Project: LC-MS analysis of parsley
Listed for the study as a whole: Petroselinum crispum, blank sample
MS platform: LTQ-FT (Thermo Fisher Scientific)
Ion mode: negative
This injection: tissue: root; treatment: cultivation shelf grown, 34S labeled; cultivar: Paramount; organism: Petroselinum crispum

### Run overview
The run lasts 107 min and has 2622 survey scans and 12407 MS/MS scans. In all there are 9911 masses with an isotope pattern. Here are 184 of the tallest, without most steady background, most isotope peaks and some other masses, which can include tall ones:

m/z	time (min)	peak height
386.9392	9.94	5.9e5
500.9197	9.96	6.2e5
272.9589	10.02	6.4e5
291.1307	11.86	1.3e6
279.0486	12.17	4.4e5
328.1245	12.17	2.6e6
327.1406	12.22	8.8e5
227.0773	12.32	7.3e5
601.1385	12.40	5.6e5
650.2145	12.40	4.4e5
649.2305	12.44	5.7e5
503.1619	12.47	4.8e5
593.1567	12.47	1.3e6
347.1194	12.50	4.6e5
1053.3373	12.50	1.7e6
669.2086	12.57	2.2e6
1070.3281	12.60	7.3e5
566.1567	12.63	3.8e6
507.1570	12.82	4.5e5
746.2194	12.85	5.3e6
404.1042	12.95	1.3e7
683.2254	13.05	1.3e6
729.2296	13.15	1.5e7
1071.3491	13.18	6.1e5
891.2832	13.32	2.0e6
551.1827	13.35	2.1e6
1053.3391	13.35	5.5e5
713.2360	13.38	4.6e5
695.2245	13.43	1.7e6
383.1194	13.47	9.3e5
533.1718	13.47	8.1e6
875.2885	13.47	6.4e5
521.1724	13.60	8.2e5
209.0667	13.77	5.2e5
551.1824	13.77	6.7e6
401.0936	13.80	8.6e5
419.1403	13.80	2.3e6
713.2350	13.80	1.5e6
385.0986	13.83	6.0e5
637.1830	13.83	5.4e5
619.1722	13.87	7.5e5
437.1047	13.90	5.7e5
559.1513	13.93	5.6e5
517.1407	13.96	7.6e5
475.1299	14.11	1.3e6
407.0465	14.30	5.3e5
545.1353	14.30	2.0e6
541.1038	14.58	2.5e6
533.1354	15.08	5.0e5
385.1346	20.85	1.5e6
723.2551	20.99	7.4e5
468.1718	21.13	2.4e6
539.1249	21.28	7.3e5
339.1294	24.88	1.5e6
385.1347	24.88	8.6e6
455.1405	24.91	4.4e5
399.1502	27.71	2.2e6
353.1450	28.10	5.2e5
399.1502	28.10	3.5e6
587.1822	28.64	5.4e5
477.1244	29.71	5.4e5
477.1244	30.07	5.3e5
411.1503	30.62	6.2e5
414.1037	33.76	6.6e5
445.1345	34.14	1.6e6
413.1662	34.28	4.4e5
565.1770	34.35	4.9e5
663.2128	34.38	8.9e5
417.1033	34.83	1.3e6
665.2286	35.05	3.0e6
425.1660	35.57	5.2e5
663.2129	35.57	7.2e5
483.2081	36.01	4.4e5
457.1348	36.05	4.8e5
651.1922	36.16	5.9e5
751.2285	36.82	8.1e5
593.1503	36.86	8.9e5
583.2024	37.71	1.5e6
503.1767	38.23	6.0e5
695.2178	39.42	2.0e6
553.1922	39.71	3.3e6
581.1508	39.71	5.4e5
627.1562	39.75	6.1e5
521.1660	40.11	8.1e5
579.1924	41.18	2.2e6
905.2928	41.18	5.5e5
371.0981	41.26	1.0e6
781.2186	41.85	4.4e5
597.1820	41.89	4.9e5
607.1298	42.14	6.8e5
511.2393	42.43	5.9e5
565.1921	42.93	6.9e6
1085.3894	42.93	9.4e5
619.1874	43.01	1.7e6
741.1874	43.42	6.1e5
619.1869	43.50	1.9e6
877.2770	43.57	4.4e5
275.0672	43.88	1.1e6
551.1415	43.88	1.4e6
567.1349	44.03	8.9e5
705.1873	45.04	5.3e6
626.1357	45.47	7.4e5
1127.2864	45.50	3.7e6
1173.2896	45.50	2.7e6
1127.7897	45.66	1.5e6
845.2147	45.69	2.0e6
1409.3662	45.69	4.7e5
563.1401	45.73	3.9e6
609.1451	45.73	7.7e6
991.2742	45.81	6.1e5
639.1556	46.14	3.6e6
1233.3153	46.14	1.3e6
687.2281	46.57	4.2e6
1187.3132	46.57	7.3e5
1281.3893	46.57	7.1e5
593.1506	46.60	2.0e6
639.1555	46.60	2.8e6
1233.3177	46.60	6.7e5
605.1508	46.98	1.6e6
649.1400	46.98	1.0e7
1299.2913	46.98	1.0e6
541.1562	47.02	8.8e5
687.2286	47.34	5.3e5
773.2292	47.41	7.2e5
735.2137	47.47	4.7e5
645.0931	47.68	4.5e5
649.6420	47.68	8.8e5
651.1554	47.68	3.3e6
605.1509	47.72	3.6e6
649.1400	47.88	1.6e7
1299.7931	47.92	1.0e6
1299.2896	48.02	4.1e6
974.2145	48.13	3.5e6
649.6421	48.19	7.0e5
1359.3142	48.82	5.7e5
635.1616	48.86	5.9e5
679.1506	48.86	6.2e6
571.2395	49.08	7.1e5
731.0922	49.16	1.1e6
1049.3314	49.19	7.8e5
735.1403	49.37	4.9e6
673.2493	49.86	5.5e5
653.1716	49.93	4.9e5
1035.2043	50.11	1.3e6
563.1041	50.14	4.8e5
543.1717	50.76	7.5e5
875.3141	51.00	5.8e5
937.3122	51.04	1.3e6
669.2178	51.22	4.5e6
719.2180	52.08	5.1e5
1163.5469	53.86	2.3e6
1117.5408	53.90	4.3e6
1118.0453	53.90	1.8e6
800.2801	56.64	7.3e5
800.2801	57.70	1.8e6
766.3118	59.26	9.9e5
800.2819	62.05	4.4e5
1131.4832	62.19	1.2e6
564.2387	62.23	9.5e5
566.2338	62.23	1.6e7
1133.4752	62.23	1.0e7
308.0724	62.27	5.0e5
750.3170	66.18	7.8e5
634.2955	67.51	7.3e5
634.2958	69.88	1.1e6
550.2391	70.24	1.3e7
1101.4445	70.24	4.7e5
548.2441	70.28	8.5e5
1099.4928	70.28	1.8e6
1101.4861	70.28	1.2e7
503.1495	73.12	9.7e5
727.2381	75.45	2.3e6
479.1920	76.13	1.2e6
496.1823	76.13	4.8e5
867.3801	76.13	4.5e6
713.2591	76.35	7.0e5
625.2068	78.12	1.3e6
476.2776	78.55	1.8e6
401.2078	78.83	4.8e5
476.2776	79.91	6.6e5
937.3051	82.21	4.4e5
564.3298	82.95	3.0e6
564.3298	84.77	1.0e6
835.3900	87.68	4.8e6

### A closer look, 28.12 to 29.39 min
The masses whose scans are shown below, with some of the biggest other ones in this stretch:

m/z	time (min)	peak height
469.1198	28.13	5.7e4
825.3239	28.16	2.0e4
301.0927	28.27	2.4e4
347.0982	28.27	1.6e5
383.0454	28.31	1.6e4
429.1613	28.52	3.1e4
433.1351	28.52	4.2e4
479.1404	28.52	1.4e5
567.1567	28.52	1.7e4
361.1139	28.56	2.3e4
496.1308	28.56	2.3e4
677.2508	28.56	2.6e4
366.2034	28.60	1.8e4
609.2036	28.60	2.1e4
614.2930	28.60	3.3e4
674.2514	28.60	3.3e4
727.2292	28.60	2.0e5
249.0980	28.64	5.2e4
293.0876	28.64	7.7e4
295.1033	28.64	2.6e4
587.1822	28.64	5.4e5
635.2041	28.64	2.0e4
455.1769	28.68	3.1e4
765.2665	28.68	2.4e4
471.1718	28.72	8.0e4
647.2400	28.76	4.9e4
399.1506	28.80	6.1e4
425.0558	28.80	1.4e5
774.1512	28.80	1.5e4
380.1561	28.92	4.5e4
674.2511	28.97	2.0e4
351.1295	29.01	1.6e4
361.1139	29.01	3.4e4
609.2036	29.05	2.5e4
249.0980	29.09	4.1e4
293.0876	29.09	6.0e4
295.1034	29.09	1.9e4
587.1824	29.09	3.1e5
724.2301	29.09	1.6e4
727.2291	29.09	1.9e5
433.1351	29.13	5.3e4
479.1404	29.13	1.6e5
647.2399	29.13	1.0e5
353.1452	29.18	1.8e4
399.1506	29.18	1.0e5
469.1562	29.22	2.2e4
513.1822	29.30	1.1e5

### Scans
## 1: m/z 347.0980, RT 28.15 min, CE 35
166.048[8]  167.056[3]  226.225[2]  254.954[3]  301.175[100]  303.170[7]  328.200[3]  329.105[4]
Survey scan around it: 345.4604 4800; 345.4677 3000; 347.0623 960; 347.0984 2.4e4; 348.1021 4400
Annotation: Tentative composition C14H19O10-. A better scan would help confirm this. Much of the strong signal is not assigned to this ion.

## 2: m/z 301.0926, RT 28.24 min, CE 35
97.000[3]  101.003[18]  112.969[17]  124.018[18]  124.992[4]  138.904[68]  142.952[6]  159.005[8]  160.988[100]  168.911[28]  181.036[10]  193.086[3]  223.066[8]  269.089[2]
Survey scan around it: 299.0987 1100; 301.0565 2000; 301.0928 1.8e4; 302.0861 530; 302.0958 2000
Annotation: Tentative composition C13H17O8-. Another ion of the same compound would help confirm this. Much of the strong signal is not assigned to this ion.

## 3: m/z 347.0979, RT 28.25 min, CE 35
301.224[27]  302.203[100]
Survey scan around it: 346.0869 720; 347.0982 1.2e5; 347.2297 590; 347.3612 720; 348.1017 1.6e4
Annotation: Tentative composition C14H19O10-. A better scan would help confirm this. Much of the strong signal is not assigned to this ion.

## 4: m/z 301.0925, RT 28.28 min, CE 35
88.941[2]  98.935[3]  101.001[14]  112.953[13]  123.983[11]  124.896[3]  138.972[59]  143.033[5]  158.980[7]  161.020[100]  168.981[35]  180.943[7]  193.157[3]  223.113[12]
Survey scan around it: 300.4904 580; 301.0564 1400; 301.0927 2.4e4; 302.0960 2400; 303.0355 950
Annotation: Tentative composition C13H17O8-. Another ion of the same compound would help confirm this. Much of the strong signal is not assigned to this ion.

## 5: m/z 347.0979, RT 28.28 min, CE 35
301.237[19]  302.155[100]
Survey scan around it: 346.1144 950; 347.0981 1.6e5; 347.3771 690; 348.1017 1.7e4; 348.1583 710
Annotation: Tentative composition C14H19O10-. A better scan would help confirm this. Much of the strong signal is not assigned to this ion.

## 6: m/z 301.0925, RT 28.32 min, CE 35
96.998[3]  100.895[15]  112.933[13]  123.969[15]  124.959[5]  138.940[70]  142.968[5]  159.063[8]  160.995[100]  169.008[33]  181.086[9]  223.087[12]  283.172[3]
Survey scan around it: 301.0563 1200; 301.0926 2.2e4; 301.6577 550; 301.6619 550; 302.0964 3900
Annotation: Tentative composition C13H17O8-. Another ion of the same compound would help confirm this. Much of the strong signal is not assigned to this ion.

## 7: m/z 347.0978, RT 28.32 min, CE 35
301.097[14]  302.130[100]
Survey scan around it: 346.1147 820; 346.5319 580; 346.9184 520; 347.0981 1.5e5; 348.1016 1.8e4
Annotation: Tentative composition C14H19O10-. A better scan would help confirm this. Much of the strong signal is not assigned to this ion.

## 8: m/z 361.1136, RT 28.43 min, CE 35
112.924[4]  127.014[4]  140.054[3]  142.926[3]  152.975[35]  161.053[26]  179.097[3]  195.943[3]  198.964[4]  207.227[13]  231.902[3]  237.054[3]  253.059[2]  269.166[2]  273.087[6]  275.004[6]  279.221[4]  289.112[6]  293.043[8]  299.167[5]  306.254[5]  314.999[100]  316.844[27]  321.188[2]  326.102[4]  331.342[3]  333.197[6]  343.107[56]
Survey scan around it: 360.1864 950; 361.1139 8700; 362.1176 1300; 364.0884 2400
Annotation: Tentative composition C15H21O10-. Much of the strong signal is not assigned to this ion.

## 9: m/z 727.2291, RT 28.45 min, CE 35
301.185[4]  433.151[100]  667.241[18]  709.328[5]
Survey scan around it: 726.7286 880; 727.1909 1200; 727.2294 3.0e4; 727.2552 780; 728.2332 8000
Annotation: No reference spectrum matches. Tentative formulas, best first: C23H44N4O20P-, score 0.49.

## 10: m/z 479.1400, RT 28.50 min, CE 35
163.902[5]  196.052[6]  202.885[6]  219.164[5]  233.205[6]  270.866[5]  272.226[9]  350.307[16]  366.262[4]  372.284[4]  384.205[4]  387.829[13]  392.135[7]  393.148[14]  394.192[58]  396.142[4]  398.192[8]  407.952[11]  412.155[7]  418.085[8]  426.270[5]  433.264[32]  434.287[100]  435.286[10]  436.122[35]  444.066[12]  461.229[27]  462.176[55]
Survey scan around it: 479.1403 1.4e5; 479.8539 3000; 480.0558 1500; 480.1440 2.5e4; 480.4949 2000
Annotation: Tentative composition C19H27O14-. Another ion of the same compound would help confirm this. Much of the strong signal is not assigned to this ion.

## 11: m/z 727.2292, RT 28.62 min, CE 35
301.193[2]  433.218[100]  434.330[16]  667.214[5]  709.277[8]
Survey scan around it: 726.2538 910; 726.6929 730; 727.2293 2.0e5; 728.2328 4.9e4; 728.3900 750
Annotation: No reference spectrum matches. Tentative formulas, best first: C27H44N4O15PS-, score 0.22.

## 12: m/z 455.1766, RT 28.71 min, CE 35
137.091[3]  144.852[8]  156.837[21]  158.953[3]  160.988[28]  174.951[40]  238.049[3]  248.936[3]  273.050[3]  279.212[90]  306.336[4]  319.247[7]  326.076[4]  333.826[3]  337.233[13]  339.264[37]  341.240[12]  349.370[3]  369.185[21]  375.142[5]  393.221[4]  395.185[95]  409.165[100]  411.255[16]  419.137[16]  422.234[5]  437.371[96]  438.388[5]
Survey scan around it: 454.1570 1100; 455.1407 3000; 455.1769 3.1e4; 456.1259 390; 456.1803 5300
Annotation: Tentative composition C18H31O13-. Much of the strong signal is not assigned to this ion.

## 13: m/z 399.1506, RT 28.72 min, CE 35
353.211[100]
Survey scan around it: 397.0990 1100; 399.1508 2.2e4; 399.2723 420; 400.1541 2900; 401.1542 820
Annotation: Tentative composition C15H27O12-. Another ion of the same compound would help confirm this. Much of the strong signal is not assigned to this ion.

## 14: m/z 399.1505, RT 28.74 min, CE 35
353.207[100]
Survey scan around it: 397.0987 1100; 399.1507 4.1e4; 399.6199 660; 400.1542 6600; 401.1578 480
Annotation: Tentative composition C15H27O12-. Another ion of the same compound would help confirm this. Much of the strong signal is not assigned to this ion.

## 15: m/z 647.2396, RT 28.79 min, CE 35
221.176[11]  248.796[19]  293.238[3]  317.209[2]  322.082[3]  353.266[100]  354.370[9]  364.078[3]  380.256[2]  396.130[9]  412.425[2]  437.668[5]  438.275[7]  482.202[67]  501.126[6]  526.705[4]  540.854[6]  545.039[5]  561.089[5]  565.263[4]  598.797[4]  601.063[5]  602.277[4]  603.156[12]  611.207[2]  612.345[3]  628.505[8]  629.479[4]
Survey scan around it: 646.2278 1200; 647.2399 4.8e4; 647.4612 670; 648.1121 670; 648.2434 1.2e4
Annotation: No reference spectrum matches. Tentative formulas, best first: C30H39N4O10S-, score 0.11.

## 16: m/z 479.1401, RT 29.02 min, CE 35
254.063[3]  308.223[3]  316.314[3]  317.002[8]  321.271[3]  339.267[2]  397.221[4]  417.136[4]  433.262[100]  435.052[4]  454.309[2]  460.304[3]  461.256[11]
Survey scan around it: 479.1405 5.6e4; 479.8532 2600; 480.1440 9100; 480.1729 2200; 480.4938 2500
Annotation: Tentative composition C19H27O14-. Another ion of the same compound would help confirm this. Much of the strong signal is not assigned to this ion.

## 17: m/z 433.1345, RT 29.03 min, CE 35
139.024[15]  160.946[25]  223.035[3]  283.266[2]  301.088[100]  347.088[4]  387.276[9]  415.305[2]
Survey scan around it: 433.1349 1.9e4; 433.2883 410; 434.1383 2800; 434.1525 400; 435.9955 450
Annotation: Tentative composition C18H25O12-. A better scan would help confirm this. Much of the strong signal is not assigned to this ion.

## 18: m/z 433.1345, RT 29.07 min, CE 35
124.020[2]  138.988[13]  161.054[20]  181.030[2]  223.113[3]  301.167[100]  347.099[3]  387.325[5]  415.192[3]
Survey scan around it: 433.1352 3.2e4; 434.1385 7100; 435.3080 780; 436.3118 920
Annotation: Tentative composition C18H25O12-. A better scan would help confirm this.
Ranked candidates for C17H24O10 [M+HCOO]-:
Verbenalin, COC(=O)C1=COC(OC2OC(CO)C(O)C(O)C2O)C2C(C)CC(=O)C12 (0.05)
Geniposide, COC(=O)C1=COC(OC2OC(CO)C(O)C(O)C2O)C2C(CO)=CCC12 (0.05)
none of these (0.90)
Fragment ions:
301.167 C15H25O6-

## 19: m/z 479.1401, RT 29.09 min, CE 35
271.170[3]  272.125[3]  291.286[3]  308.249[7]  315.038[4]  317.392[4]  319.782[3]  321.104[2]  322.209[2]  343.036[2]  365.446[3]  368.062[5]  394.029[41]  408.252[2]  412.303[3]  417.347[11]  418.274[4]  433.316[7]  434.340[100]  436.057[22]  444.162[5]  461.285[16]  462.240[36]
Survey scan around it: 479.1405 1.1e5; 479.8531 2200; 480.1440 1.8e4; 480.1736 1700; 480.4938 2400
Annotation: Tentative composition C19H27O14-. Another ion of the same compound would help confirm this. Much of the strong signal is not assigned to this ion.

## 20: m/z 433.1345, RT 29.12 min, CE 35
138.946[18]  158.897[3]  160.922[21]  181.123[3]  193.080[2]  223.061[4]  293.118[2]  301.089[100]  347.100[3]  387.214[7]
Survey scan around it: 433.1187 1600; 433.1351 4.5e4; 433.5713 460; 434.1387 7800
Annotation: Tentative composition C18H25O12-. A better scan would help confirm this. Much of the strong signal is not assigned to this ion.

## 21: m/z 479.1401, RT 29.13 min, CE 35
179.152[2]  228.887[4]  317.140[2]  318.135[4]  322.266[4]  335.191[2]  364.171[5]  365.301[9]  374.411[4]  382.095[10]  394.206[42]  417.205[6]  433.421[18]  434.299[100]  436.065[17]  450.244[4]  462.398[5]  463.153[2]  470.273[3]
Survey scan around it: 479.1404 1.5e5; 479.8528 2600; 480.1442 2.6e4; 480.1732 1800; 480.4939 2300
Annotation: Tentative composition C19H27O14-. Much of the strong signal is not assigned to this ion.

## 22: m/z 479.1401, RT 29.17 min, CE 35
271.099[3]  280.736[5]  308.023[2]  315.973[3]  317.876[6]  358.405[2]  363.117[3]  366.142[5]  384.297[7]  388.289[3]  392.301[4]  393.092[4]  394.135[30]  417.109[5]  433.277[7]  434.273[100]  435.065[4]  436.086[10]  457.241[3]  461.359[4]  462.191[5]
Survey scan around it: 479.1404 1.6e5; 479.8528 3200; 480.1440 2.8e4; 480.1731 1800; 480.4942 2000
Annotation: Tentative composition C19H27O14-. Another ion of the same compound would help confirm this. Much of the strong signal is not assigned to this ion.

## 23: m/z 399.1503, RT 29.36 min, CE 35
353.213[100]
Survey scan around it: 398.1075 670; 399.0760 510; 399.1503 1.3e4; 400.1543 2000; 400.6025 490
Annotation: Ion formula C15H27O12-; adduct and structure open. A better scan would help confirm this. Much of the strong signal is not assigned to this ion.

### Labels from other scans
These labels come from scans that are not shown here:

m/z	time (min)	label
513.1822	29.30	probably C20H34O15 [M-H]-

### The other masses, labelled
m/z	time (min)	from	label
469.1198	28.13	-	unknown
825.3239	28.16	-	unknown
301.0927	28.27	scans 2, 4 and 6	tentatively C13H17O8- (the spectrum may be mixed)
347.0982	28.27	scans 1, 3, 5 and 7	tentatively C14H19O10- (the spectrum may be mixed)
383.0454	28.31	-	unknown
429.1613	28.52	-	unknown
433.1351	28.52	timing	probably [M-H]- of the molecule that gives 479.1404 (tentatively C18H26O12)
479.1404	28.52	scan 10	tentatively C19H27O14- (the spectrum may be mixed), which with 433.1351 and 496.1308 fits [M+HCOO]- of C18H26O12
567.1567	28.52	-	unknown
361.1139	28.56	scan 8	tentatively C15H21O10- (the spectrum may be mixed)
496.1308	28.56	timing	probably [M+NO3]- of the molecule that gives 479.1404 (tentatively C18H26O12)
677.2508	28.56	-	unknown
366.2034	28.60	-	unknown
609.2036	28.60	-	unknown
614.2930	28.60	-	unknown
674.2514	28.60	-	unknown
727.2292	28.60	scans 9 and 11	unknown
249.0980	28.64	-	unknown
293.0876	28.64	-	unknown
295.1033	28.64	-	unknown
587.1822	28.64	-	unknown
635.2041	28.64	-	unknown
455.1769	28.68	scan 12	tentatively C18H31O13- (the spectrum may be mixed)
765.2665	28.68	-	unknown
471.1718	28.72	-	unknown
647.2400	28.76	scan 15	unknown
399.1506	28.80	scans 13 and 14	tentatively C15H27O12- (the spectrum may be mixed)
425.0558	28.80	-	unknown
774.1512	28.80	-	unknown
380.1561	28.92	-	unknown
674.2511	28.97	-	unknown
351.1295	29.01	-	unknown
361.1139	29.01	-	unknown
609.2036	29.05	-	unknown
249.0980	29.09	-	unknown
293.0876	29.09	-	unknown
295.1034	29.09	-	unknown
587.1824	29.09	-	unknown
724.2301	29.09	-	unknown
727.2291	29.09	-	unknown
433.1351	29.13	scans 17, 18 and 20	tentatively C18H25O12- (the spectrum may be mixed)
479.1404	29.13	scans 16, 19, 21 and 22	tentatively C19H27O14- (the spectrum may be mixed)
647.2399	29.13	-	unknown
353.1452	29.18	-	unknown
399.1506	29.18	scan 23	probably C15H27O12- (the spectrum may be mixed)
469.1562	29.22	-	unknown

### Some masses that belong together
- At 28.52 min, 3 masses probably come from one molecule, C18H26O12: 479.1404 [M+HCOO]-, 433.1351 [M-H]- and 496.1308 [M+NO3]-.